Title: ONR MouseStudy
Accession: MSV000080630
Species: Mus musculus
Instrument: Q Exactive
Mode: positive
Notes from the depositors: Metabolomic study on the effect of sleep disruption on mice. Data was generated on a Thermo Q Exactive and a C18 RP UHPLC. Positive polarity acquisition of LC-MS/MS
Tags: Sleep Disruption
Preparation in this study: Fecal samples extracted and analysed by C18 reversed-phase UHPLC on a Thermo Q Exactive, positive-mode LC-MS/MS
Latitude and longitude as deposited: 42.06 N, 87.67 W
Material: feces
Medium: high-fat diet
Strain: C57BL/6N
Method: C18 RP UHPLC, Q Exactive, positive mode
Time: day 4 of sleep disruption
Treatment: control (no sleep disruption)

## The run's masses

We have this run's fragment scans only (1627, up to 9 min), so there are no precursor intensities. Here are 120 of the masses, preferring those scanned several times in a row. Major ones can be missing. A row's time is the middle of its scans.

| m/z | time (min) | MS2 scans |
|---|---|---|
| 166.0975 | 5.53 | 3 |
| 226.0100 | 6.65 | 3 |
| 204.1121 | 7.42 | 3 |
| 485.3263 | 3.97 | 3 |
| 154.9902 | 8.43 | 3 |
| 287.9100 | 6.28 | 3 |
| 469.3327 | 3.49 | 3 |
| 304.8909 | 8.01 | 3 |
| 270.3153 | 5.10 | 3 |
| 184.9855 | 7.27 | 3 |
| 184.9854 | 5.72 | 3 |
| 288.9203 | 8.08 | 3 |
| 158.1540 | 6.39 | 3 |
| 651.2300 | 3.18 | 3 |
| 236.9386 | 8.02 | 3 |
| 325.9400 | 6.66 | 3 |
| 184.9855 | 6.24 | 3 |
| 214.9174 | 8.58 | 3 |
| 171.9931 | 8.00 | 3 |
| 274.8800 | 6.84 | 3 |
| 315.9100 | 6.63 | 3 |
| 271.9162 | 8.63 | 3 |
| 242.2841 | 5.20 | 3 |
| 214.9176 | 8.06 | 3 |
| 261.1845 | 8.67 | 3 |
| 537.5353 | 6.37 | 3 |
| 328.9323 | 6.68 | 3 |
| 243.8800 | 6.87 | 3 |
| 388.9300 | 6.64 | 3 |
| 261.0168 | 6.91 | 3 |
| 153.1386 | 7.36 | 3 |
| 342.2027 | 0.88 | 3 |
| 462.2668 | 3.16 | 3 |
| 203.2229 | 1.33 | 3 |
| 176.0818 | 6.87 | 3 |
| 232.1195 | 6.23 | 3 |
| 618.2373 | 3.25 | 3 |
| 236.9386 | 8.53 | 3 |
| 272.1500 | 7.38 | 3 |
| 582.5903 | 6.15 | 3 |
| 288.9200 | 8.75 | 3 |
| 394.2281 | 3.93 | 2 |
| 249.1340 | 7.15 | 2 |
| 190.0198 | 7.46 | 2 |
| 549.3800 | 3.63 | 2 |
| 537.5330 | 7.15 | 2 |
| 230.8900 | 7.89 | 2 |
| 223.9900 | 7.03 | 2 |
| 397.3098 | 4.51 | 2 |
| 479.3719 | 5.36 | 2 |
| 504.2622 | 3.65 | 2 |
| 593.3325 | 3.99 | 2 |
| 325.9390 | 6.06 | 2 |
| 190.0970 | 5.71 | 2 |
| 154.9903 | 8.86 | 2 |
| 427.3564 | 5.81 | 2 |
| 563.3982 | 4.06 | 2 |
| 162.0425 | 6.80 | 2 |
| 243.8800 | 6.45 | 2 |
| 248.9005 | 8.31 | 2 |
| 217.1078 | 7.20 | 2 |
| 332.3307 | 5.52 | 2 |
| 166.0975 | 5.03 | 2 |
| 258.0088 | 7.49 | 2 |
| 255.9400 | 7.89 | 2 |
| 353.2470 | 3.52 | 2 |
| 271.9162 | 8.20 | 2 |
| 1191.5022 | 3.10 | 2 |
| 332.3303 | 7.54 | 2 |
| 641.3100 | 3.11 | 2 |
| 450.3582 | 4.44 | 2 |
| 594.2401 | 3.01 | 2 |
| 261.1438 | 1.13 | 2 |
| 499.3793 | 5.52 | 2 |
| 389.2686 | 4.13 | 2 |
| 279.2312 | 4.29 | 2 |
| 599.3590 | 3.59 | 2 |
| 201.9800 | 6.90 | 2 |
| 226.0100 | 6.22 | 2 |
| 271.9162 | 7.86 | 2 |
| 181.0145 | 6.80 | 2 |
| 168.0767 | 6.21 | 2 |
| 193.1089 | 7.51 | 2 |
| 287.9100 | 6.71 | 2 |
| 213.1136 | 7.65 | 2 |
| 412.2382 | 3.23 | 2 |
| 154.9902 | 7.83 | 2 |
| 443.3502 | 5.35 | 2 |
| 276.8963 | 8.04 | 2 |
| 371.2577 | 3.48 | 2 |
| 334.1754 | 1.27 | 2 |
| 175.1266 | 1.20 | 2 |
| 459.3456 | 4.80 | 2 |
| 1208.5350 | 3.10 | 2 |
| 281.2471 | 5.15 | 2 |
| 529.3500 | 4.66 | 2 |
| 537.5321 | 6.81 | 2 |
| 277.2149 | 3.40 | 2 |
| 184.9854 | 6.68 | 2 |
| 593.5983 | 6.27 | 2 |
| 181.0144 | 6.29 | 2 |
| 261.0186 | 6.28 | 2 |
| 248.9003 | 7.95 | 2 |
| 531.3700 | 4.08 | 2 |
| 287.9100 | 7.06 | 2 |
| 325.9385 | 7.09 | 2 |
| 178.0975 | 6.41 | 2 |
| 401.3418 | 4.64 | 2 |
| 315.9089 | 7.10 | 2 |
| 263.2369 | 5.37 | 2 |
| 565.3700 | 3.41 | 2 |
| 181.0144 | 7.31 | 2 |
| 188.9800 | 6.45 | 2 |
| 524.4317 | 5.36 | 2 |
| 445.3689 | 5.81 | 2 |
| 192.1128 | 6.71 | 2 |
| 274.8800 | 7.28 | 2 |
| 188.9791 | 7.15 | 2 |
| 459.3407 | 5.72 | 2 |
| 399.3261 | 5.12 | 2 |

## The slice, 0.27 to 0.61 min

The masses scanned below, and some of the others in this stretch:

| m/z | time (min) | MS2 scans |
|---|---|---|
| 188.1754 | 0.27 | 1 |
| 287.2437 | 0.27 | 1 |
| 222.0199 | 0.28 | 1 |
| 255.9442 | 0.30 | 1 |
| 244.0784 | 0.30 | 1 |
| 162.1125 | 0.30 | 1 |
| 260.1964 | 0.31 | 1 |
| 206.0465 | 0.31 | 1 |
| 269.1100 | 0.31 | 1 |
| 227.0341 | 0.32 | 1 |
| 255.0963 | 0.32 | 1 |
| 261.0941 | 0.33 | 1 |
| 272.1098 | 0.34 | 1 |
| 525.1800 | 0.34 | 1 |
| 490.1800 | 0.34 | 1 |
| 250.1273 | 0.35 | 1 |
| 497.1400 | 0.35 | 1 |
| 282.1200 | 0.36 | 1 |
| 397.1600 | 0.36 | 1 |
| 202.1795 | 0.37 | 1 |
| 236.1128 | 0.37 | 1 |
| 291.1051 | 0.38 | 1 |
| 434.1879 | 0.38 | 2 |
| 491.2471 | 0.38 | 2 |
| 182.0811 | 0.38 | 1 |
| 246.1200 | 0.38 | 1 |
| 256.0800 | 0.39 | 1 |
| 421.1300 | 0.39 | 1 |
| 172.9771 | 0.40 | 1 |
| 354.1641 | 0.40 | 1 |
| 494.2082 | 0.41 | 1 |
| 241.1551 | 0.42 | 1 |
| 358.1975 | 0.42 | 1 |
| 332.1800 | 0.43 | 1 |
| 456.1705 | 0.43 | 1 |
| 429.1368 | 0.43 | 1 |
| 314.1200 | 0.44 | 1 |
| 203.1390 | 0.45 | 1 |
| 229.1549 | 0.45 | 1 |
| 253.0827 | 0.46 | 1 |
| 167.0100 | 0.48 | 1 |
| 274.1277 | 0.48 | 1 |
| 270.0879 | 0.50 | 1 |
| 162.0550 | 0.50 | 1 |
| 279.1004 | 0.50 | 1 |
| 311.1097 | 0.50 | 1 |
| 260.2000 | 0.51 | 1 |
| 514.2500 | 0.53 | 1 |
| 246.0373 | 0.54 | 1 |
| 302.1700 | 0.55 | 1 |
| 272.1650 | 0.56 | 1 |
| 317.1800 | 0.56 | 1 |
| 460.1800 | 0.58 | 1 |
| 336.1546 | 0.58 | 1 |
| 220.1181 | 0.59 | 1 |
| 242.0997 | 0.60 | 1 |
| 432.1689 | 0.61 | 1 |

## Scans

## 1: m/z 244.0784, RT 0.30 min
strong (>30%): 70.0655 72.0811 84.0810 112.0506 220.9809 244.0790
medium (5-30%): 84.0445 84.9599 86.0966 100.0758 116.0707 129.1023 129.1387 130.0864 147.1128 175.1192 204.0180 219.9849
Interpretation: Tentatively N-acetylglucosamine, CC(=O)NC1C(O)OC(CO)C(O)C1O or a related isomer (C8H15NO6, [M+Na]+).
Structure candidates for C8H15NO6 [M+Na]+, most likely first:
- N-acetylglucosamine, CC(=O)NC1C(O)OC(CO)C(O)C1O: 34%
- CN(C=O)C1C(O)OC(CO)C(O)C1O: 24%
- N-Acetyl-D-Mannosamine, CC(=O)NC(C=O)C(O)C(O)C(O)CO: 9%
- not listed: 33%
Fragment ions:
- m/z 70.0655 C4H8N+
- m/z 72.0811 C4H10N+
- m/z 84.0445 C4H6NO+
- m/z 84.0810 C5H10N+
- m/z 86.0966 C5H12N+
- m/z 100.0758 C5H10NO+
- m/z 116.0707 C5H10NO2+
- m/z 130.0864 C6H12NO2+
- m/z 244.0790 C8H15NNaO6+ (precursor)

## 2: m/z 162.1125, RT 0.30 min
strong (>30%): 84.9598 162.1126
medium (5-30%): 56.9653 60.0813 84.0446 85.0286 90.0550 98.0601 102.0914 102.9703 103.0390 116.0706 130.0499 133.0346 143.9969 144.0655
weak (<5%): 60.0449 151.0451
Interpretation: Ion formula probably C7H16NO3+.
Fragment ions:
- m/z 60.0449 C2H6NO+
- m/z 60.0813 C3H10N+
- m/z 84.0446 C4H6NO+
- m/z 85.0286 C4H5O2+
- m/z 90.0550 C3H8NO2+ (loss of C4H8O)
- m/z 98.0601 C5H8NO+
- m/z 102.0914 C5H12NO+ (loss of C2H4O2)
- m/z 103.0390 C4H7O3+ (loss of C3H9N)
- m/z 116.0706 C5H10NO2+ (loss of C2H6O)
- m/z 162.1126 C7H16NO3+ (precursor)

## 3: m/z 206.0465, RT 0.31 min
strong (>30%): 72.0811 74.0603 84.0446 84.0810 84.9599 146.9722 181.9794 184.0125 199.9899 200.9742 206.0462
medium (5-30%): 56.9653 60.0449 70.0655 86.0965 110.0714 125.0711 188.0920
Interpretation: Ion formula probably C5H13NNaO4S+. The call may need more than this one scan.
Structure candidates, most likely first:
- choline sulfate, C[N+](C)(C)CCOS(=O)(=O)[O-] as [M+Na]+: 36%
- (2-hydroxy-2-sulfoethyl)-trimethylazanium, C[N+](C)(C)CC(O)S(=O)(=O)O as [M+Na]+: 3%
- not listed: 61%
Fragment ions:
- m/z 60.0449 C2H6NO+
- m/z 70.0655 C4H8N+
- m/z 72.0811 C4H10N+
- m/z 74.0603 C3H8NO+
- m/z 84.0446 C4H6NO+
- m/z 84.0810 C5H10N+
- m/z 86.0965 C5H12N+
- m/z 146.9722 C2H4NaO4S+ (loss of C3H9N)
- m/z 206.0462 C5H13NNaO4S+ (precursor)

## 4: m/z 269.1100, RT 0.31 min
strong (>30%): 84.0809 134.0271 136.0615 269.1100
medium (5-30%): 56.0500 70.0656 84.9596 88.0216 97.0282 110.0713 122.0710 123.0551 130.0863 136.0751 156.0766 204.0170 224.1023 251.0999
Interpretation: Ion C10H18N2NaO5+, likely [M+Na]+ of C10H18N2O5; structure open. Likely class: Carboxylic acids and derivatives. This ion alone may not settle the call.
Fragment ions:
- m/z 56.0500 C3H6N+
- m/z 70.0656 C4H8N+
- m/z 84.0809 C5H10N+
- m/z 97.0282 C5H5O2+
- m/z 123.0551 C6H7N2O+
- m/z 130.0863 C6H12NO2+
- m/z 136.0615 C4H10NO4+
- m/z 136.0751 C8H10NO+
- m/z 251.0999 C10H16N2NaO4+ (loss of H2O)
- m/z 269.1100 C10H18N2NaO5+ (precursor)

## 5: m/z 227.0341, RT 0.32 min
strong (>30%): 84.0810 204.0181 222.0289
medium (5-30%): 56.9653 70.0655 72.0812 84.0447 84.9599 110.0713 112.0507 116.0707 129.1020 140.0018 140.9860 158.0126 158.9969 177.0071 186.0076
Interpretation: Probably not a sample metabolite as such: calcium adduct ion, CaC7H11N2O4+.

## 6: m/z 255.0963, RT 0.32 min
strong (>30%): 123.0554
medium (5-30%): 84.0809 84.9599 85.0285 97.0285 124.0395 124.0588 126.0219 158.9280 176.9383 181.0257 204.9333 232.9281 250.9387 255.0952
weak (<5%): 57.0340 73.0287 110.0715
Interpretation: [M]+ of C11H15N2O5, probably Nicotinamide riboside, NC(=O)c1ccc[n+](C2OC(CO)C(O)C2O)c1. Likely class: Organooxygen compounds.
Structure candidates for C11H15N2O5 [M]+, most likely first:
- Nicotinamide riboside, NC(=O)c1ccc[n+](C2OC(CO)C(O)C2O)c1: 83%
- not listed: 17%
Fragment ions:
- m/z 57.0340 C3H5O+
- m/z 73.0287 C3H5O2+
- m/z 84.0809 C5H10N+
- m/z 85.0285 C4H5O2+
- m/z 97.0285 C5H5O2+
- m/z 123.0554 C6H7N2O+
- m/z 124.0395 C6H6NO2+
- m/z 181.0257 C7H5N2O4+ (loss of C4H10O)
- m/z 255.0952 C11H15N2O5+ (precursor)

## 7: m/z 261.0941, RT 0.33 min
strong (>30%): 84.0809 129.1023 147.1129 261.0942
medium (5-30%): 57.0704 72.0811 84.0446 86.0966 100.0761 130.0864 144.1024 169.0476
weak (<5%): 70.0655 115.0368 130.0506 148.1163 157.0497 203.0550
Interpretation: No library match. No confident formula. Neutral losses: C6H10O4 to 115.0368. Small ions: 86.0966 C5H12N+, 84.0809 C5H10N+, 84.0446 C4H6NO+, 57.0704 C4H9+. Possible markers: 86.0966 (leucine or isoleucine immonium), 84.0809 (lysine or pipecolate immonium), 84.0446 (glutamate or glutamine fragment).

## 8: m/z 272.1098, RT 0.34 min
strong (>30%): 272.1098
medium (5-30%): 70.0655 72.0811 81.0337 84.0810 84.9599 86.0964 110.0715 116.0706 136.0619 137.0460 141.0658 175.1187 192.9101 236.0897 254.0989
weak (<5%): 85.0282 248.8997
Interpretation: Ion C10H19NNaO6+, likely [M+Na]+ of C10H19NO6; structure open. This ion alone may not settle the call.
Fragment ions:
- m/z 70.0655 C4H8N+
- m/z 72.0811 C4H10N+
- m/z 81.0337 C5H5O+
- m/z 84.0810 C5H10N+
- m/z 85.0282 C4H5O2+
- m/z 86.0964 C5H12N+
- m/z 116.0706 C5H10NO2+
- m/z 254.0989 C10H17NNaO5+ (loss of H2O)
- m/z 272.1098 C10H19NNaO6+ (precursor)

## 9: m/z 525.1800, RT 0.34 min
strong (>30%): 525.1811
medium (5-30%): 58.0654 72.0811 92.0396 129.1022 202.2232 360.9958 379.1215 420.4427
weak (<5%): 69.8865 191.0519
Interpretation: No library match. Ranked ion formulas (unconfirmed): C26H29N4O6S+, score 0.13. Neutral losses: C6H10O4 to 379.1215. Small ions: 72.0811 C4H10N+, 58.0654 C3H8N+.

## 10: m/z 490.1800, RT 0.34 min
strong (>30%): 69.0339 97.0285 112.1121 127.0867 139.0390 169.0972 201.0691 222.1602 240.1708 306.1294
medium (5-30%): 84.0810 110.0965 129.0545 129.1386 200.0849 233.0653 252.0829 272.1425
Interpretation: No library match. No confident formula. Small ions: 129.1386 C7H17N2+, 112.1121 C7H14N+, 110.0965 C7H12N+, 84.0810 C5H10N+, 69.0339 C4H5O+. Possible markers: 84.0810 (lysine or pipecolate immonium).

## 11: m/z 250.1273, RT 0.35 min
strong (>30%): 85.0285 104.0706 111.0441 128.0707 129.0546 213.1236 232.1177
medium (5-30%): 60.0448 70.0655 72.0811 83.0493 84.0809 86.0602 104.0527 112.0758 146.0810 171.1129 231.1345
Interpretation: Appears at about the same time as scan 8, and the two masses fit one molecule, C10H19NO6, as [M+Na]+ there and [M+H]+ here. That would make the ion C10H20NO6+.
Structure candidates for C10H19NO6 [M+H]+, most likely first:
- Conagenin, CC(O)C(C)C(O)C(=O)NC(C)(CO)C(=O)O: 27%
- not listed: 73%
Fragment ions:
- m/z 60.0448 C2H6NO+
- m/z 70.0655 C4H8N+
- m/z 72.0811 C4H10N+
- m/z 83.0493 C5H7O+
- m/z 84.0809 C5H10N+
- m/z 85.0285 C4H5O2+
- m/z 86.0602 C4H8NO+
- m/z 104.0706 C4H10NO2+
- m/z 111.0441 C6H7O2+
- m/z 112.0758 C6H10NO+
- m/z 128.0707 C6H10NO2+
- m/z 129.0546 C6H9O3+
- m/z 146.0810 C6H12NO3+
- m/z 232.1177 C10H18NO5+ (loss of H2O)

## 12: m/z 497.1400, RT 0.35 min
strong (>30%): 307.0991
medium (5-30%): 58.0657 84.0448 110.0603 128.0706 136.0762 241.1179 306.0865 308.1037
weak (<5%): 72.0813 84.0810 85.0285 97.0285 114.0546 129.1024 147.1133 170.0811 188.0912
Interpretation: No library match. Ranked ion formulas (unconfirmed): C21H25N2O12+, score 0.31. Small ions: 136.0762 C8H10NO+, 84.0448 C4H6NO+, 58.0657 C3H8N+.

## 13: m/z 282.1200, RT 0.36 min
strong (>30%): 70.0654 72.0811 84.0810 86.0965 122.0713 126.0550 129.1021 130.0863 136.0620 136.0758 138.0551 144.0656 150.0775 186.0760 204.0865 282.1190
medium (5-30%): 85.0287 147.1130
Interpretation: Ion formula probably C11H16N5O4+. This scan alone may not settle the call.
Fragment ions:
- m/z 70.0654 C4H8N+
- m/z 72.0811 C4H10N+
- m/z 84.0810 C5H10N+
- m/z 85.0287 C4H5O2+
- m/z 86.0965 C5H12N+
- m/z 122.0713 C6H8N3+
- m/z 126.0550 C6H8NO2+
- m/z 129.1021 C6H13N2O+
- m/z 130.0863 C6H12NO2+
- m/z 136.0620 C5H6N5+
- m/z 136.0758 C8H10NO+
- m/z 138.0551 C7H8NO2+
- m/z 144.0656 C6H10NO3+
- m/z 150.0775 C6H8N5+
- m/z 186.0760 C8H12NO4+ (loss of C3H4N4)
- m/z 282.1190 C11H16N5O4+ (precursor)

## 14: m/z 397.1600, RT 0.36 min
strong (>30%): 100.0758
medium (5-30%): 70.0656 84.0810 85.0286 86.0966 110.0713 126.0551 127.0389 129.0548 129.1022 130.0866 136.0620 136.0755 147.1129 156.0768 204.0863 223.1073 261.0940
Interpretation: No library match. No confident formula. Small ions: 86.0966 C5H12N+, 85.0286 C4H5O2+, 84.0810 C5H10N+, 70.0656 C4H8N+.

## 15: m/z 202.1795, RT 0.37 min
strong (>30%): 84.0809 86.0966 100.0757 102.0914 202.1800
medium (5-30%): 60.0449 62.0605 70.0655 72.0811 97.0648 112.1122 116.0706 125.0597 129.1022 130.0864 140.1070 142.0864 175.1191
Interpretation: Ion C11H24NO2+, likely [M+H]+ of C11H23NO2; structure open.
Fragment ions:
- m/z 60.0449 C2H6NO+
- m/z 62.0605 C2H8NO+
- m/z 70.0655 C4H8N+
- m/z 72.0811 C4H10N+
- m/z 84.0809 C5H10N+
- m/z 86.0966 C5H12N+
- m/z 97.0648 C6H9O+
- m/z 100.0757 C5H10NO+
- m/z 102.0914 C5H12NO+
- m/z 112.1122 C7H14N+ (loss of C4H10O2)
- m/z 116.0706 C5H10NO2+ (loss of C6H14)
- m/z 130.0864 C6H12NO2+ (loss of C5H12)
- m/z 140.1070 C8H14NO+
- m/z 202.1800 C11H24NO2+ (precursor)

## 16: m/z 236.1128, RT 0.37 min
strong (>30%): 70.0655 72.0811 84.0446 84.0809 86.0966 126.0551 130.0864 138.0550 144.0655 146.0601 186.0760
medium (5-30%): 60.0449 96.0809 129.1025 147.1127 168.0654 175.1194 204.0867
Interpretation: Tentatively Methyl 2-acetamido-2-deoxy-glucopyranoside, COC1OC(CO)C(O)C(O)C1NC(C)=O or a related isomer (C9H17NO6, [M+H]+). Likely class: Organooxygen compounds.
Structure candidates for C9H17NO6 [M+H]+, most likely first:
- Methyl 2-acetamido-2-deoxy-glucopyranoside, COC1OC(CO)C(O)C(O)C1NC(C)=O: 20%
- COC1C(O)C(CO)OC(O)C1NC(C)=O: 3%
- not listed: 77%
Fragment ions:
- m/z 60.0449 C2H6NO+
- m/z 70.0655 C4H8N+
- m/z 72.0811 C4H10N+
- m/z 84.0446 C4H6NO+
- m/z 84.0809 C5H10N+
- m/z 86.0966 C5H12N+
- m/z 96.0809 C6H10N+
- m/z 126.0551 C6H8NO2+
- m/z 130.0864 C6H12NO2+
- m/z 138.0550 C7H8NO2+
- m/z 144.0655 C6H10NO3+ (loss of C3H8O3)
- m/z 146.0601 C9H8NO+
- m/z 168.0654 C8H10NO3+
- m/z 186.0760 C8H12NO4+
- m/z 204.0867 C8H14NO5+ (loss of CH4O)

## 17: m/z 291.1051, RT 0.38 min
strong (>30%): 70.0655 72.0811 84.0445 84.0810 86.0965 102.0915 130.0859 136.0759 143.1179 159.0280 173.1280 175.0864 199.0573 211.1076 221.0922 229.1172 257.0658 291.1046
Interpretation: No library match. No confident formula. Small ions: 86.0965 C5H12N+, 84.0810 C5H10N+, 84.0445 C4H6NO+, 72.0811 C4H10N+, 70.0655 C4H8N+. Possible markers: 86.0965 (leucine or isoleucine immonium), 84.0810 (lysine or pipecolate immonium), 84.0445 (glutamate or glutamine fragment).

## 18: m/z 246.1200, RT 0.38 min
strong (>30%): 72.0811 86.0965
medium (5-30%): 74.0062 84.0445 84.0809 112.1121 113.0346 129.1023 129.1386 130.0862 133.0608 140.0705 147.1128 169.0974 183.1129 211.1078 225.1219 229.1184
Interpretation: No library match. No confident formula. Small ions: 147.1128 C6H15N2O2+, 112.1121 C7H14N+, 86.0965 C5H12N+, 84.0809 C5H10N+, 84.0445 C4H6NO+, 72.0811 C4H10N+. Possible markers: 86.0965 (leucine or isoleucine immonium), 84.0809 (lysine or pipecolate immonium), 84.0445 (glutamate or glutamine fragment).

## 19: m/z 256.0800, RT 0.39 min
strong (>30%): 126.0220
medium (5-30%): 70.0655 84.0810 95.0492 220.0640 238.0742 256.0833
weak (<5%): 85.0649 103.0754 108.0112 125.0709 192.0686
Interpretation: Ion formula probably C11H14NO6+. This scan alone may not settle the call. Much of the strong signal is not assigned to this ion.

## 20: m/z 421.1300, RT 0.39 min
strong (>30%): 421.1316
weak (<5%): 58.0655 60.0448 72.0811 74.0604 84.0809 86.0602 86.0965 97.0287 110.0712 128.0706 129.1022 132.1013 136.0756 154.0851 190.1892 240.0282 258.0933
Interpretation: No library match. No confident formula. Small ions: 86.0965 C5H12N+, 86.0602 C4H8NO+, 84.0809 C5H10N+, 74.0604 C3H8NO+, 72.0811 C4H10N+, 60.0448 C2H6NO+, 58.0655 C3H8N+. Possible markers: 86.0965 (leucine or isoleucine immonium), 84.0809 (lysine or pipecolate immonium).

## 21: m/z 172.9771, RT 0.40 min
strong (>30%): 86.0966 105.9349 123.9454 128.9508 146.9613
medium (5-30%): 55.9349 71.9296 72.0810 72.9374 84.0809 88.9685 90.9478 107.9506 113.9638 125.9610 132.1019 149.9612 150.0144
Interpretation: Reads as inorganic or metal-containing ion.

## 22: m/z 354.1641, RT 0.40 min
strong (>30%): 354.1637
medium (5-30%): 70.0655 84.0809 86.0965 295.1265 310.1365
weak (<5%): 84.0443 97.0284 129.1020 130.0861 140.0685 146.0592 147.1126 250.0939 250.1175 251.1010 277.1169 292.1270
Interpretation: Ion C14H25N3NaO6+, likely [M+Na]+ of C14H25N3O6; structure open. This ion alone may not settle the call.
Fragment ions:
- m/z 70.0655 C4H8N+
- m/z 84.0443 C4H6NO+
- m/z 84.0809 C5H10N+
- m/z 86.0965 C5H12N+
- m/z 97.0284 C5H5O2+
- m/z 129.1020 C6H13N2O+
- m/z 130.0861 C6H12NO2+
- m/z 140.0685 C5H11NNaO2+
- m/z 146.0592 C9H8NO+
- m/z 147.1126 C6H15N2O2+
- m/z 251.1010 C10H16N2NaO4+
- m/z 292.1270 C12H19N3NaO4+ (loss of C2H6O2)
- m/z 295.1265 C12H20N2NaO5+ (loss of C2H5NO)
- m/z 310.1365 C12H21N3NaO5+ (loss of C2H4O)
- m/z 354.1637 C14H25N3NaO6+ (precursor)

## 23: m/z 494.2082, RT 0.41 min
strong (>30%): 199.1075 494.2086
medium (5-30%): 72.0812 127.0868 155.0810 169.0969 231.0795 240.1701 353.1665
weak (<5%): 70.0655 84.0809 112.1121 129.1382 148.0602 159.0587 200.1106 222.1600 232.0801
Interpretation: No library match. No confident formula. Small ions: 129.1382 C7H17N2+, 112.1121 C7H14N+, 84.0809 C5H10N+, 72.0812 C4H10N+, 70.0655 C4H8N+.

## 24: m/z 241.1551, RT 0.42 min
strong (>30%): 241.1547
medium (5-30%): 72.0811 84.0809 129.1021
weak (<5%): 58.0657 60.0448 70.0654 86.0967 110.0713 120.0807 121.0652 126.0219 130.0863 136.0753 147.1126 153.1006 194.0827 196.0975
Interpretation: Ion formula probably C12H21N2O3+.
Fragment ions:
- m/z 58.0657 C3H8N+
- m/z 60.0448 C2H6NO+
- m/z 70.0654 C4H8N+
- m/z 72.0811 C4H10N+
- m/z 84.0809 C5H10N+
- m/z 86.0967 C5H12N+
- m/z 120.0807 C8H10N+
- m/z 121.0652 C8H9O+
- m/z 129.1021 C6H13N2O+
- m/z 130.0863 C6H12NO2+
- m/z 136.0753 C8H10NO+
- m/z 147.1126 C6H15N2O2+ (loss of C6H6O)
- m/z 196.0975 C10H14NO3+ (loss of C2H7N)
- m/z 241.1547 C12H21N2O3+ (precursor)

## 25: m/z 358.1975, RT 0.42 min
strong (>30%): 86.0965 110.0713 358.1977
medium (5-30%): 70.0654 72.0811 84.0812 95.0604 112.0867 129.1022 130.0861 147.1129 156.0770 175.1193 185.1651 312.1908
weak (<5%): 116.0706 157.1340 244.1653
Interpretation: Ion C16H28N3O6+, likely [M+H]+ of C16H27N3O6; structure open.
Fragment ions:
- m/z 70.0654 C4H8N+
- m/z 72.0811 C4H10N+
- m/z 84.0812 C5H10N+
- m/z 86.0965 C5H12N+
- m/z 95.0604 C5H7N2+
- m/z 110.0713 C5H8N3+
- m/z 112.0867 C5H10N3+
- m/z 116.0706 C5H10NO2+
- m/z 129.1022 C6H13N2O+
- m/z 130.0861 C6H12NO2+
- m/z 147.1129 C6H15N2O2+
- m/z 156.0770 C6H10N3O2+
- m/z 157.1340 C8H17N2O+
- m/z 185.1651 C10H21N2O+
- m/z 244.1653 C11H22N3O3+
- m/z 312.1908 C15H26N3O4+ (loss of CH2O2)
- m/z 358.1977 C16H28N3O6+ (precursor)

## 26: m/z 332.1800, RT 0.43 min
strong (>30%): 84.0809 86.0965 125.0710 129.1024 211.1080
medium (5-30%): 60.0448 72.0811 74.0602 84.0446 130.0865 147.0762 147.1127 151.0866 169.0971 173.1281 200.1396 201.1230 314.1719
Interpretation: Elutes with scan 22, and together they fit one molecule, C14H25N3O6, as [M+Na]+ there and [M+H]+ here. So this ion is probably C14H26N3O6+.
Fragment ions:
- m/z 60.0448 C2H6NO+
- m/z 72.0811 C4H10N+
- m/z 74.0602 C3H8NO+
- m/z 84.0446 C4H6NO+
- m/z 84.0809 C5H10N+
- m/z 86.0965 C5H12N+
- m/z 125.0710 C6H9N2O+
- m/z 129.1024 C6H13N2O+
- m/z 130.0865 C6H12NO2+
- m/z 147.0762 C5H11N2O3+
- m/z 147.1127 C6H15N2O2+
- m/z 151.0866 C8H11N2O+
- m/z 169.0971 C8H13N2O2+
- m/z 173.1281 C8H17N2O2+
- m/z 200.1396 C9H18N3O2+
- m/z 201.1230 C9H17N2O3+
- m/z 211.1080 C10H15N2O3+
- m/z 314.1719 C14H24N3O5+ (loss of H2O)

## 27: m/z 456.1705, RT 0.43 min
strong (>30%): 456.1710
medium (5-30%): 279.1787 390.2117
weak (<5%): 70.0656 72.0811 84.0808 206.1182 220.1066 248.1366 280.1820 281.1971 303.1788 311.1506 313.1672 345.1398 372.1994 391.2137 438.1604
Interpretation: Ion C17H31N5NaO4S2+, likely [M+Na]+ of C17H31N5O4S2; structure open. This ion alone may not settle the call.
Fragment ions:
- m/z 72.0811 C4H10N+
- m/z 84.0808 C5H10N+
- m/z 206.1182 C12H16NO2+
- m/z 220.1066 C9H15N3NaO2+
- m/z 279.1787 C12H24N4NaO2+
- m/z 281.1971 C14H25N4O2+
- m/z 303.1788 C14H24N4NaO2+
- m/z 311.1506 C12H24N4NaO2S+
- m/z 313.1672 C12H26N4NaO2S+
- m/z 390.2117 C17H29N5NaO4+ (loss of H2S2)
- m/z 438.1604 C17H29N5NaO3S2+ (loss of H2O)
- m/z 456.1710 C17H31N5NaO4S2+ (precursor)

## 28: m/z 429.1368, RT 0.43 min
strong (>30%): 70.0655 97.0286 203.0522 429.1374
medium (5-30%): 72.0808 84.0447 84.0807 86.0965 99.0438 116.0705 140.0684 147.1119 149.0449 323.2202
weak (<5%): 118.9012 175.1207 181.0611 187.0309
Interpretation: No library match. Ranked ion formulas (unconfirmed): C15H21N6O9+, score 0.12. Small ions: 147.1119 C6H15N2O2+, 116.0705 C5H10NO2+, 86.0965 C5H12N+, 84.0807 C5H10N+, 84.0447 C4H6NO+, 72.0808 C4H10N+, 70.0655 C4H8N+. Possible markers: 86.0965 (leucine or isoleucine immonium), 84.0807 (lysine or pipecolate immonium), 70.0655 (proline immonium).

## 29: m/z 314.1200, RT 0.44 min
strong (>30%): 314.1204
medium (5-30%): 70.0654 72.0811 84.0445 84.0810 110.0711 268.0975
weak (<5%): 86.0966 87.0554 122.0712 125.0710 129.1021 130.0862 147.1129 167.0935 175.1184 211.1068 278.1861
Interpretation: Ion formula probably C12H21NNaO7+. This ion alone may not settle the call.
Fragment ions:
- m/z 70.0654 C4H8N+
- m/z 72.0811 C4H10N+
- m/z 84.0445 C4H6NO+
- m/z 84.0810 C5H10N+
- m/z 86.0966 C5H12N+
- m/z 130.0862 C6H12NO2+
- m/z 314.1204 C12H21NNaO7+ (precursor)

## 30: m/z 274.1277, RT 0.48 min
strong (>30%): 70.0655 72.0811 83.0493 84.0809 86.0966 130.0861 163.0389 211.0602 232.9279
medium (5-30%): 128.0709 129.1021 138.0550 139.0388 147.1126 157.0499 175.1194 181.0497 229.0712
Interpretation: Ion formula probably C12H20NO6+.
Fragment ions:
- m/z 70.0655 C4H8N+
- m/z 72.0811 C4H10N+
- m/z 83.0493 C5H7O+
- m/z 84.0809 C5H10N+
- m/z 86.0966 C5H12N+
- m/z 128.0709 C6H10NO2+
- m/z 130.0861 C6H12NO2+
- m/z 138.0550 C7H8NO2+
- m/z 139.0388 C7H7O3+
- m/z 157.0499 C7H9O4+
- m/z 163.0389 C9H7O3+
- m/z 181.0497 C9H9O4+
- m/z 211.0602 C10H11O5+
- m/z 229.0712 C10H13O6+ (loss of C2H7N)

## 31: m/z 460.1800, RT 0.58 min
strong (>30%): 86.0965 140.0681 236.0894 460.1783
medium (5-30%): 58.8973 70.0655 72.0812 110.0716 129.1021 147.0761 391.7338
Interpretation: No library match. No confident formula. Small ions: 147.0761 C5H11N2O3+, 86.0965 C5H12N+, 72.0812 C4H10N+, 70.0655 C4H8N+. Possible markers: 86.0965 (leucine or isoleucine immonium).

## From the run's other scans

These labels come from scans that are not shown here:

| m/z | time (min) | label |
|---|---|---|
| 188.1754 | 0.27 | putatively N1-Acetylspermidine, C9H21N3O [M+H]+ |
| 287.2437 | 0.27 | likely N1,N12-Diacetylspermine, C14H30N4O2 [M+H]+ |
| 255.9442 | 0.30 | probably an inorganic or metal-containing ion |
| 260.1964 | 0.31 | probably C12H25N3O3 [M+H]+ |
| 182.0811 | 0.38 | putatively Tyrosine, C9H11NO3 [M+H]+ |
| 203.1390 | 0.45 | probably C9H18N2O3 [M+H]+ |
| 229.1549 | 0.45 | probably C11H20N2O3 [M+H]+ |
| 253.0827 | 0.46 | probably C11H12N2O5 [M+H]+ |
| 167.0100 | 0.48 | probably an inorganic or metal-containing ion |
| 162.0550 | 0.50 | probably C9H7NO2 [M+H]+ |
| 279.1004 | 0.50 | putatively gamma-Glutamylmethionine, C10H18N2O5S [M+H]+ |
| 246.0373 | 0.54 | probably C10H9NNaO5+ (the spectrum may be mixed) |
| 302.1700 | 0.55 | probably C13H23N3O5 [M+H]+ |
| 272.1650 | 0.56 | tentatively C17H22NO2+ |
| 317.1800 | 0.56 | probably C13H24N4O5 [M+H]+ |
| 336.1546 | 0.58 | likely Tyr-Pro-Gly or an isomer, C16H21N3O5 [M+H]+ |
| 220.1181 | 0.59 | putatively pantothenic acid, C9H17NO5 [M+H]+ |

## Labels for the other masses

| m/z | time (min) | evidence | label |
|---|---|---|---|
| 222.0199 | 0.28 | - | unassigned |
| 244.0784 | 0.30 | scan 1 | tentatively N-acetylglucosamine or an isomer, C8H15NO6 [M+Na]+ |
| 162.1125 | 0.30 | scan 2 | tentatively C7H16NO3+ |
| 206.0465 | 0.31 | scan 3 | tentatively C5H13NNaO4S+ |
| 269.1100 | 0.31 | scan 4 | probably C10H18N2O5 [M+Na]+ |
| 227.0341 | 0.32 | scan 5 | probably a calcium adduct ion |
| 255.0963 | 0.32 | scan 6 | likely Nicotinamide riboside, C11H15N2O5 [M]+ |
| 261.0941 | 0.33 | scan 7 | unassigned |
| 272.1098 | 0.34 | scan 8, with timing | probably [M+Na]+ of the molecule that gives 250.1273 (C10H19NO6) |
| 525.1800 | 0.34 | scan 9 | unassigned |
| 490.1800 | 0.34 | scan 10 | unassigned |
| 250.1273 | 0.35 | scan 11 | probably C10H19NO6 [M+H]+ |
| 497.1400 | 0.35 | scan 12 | unassigned |
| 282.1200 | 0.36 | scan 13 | tentatively C11H16N5O4+ |
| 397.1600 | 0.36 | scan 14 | unassigned |
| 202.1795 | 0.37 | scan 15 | probably C11H23NO2 [M+H]+ |
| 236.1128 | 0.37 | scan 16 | tentatively Methyl 2-acetamido-2-deoxy-glucopyranoside or an isomer, C9H17NO6 [M+H]+ |
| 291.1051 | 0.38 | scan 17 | unassigned |
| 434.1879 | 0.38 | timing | probably [M+H]+ of the molecule that gives 456.1705 (C17H31N5O4S2) |
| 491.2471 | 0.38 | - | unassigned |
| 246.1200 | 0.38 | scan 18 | unassigned |
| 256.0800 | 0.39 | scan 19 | tentatively C11H14NO6+ (the spectrum may be mixed) |
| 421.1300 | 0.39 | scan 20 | unassigned |
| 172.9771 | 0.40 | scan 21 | probably an inorganic or metal-containing ion |
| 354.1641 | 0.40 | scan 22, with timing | probably [M+Na]+ of the molecule that gives 332.1800 (C14H25N3O6) |
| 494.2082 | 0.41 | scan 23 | unassigned |
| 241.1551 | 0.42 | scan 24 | tentatively C12H21N2O3+ |
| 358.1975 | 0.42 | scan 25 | probably C16H27N3O6 [M+H]+ |
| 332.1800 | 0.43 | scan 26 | probably C14H25N3O6 [M+H]+ |
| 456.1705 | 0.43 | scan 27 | probably C17H31N5O4S2 [M+Na]+ |
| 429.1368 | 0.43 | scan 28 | unassigned |
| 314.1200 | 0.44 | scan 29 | tentatively C12H21NNaO7+ |
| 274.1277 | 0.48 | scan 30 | tentatively C12H20NO6+ |
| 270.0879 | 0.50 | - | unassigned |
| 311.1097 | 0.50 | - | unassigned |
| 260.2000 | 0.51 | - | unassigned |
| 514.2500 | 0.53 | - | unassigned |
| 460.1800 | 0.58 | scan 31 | unassigned |
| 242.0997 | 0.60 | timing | probably [M+Na]+ of the molecule that gives 220.1181 (putatively pantothenic acid) |
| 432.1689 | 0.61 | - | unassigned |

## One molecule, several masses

- At 0.35 min, 2 masses probably come from one molecule, C10H19NO6: 250.1273 [M+H]+ and 272.1098 [M+Na]+.
- At 0.43 min, 2 masses probably come from one molecule, C14H25N3O6: 332.1800 [M+H]+ and 354.1641 [M+Na]+.
- At 0.43 min, 2 masses probably come from one molecule, C17H31N5O4S2: 456.1705 [M+Na]+ and 434.1879 [M+H]+.
- At 0.59 min, 2 masses probably come from one molecule, putatively pantothenic acid (C9H17NO5): 220.1181 [M+H]+ and 242.0997 [M+Na]+.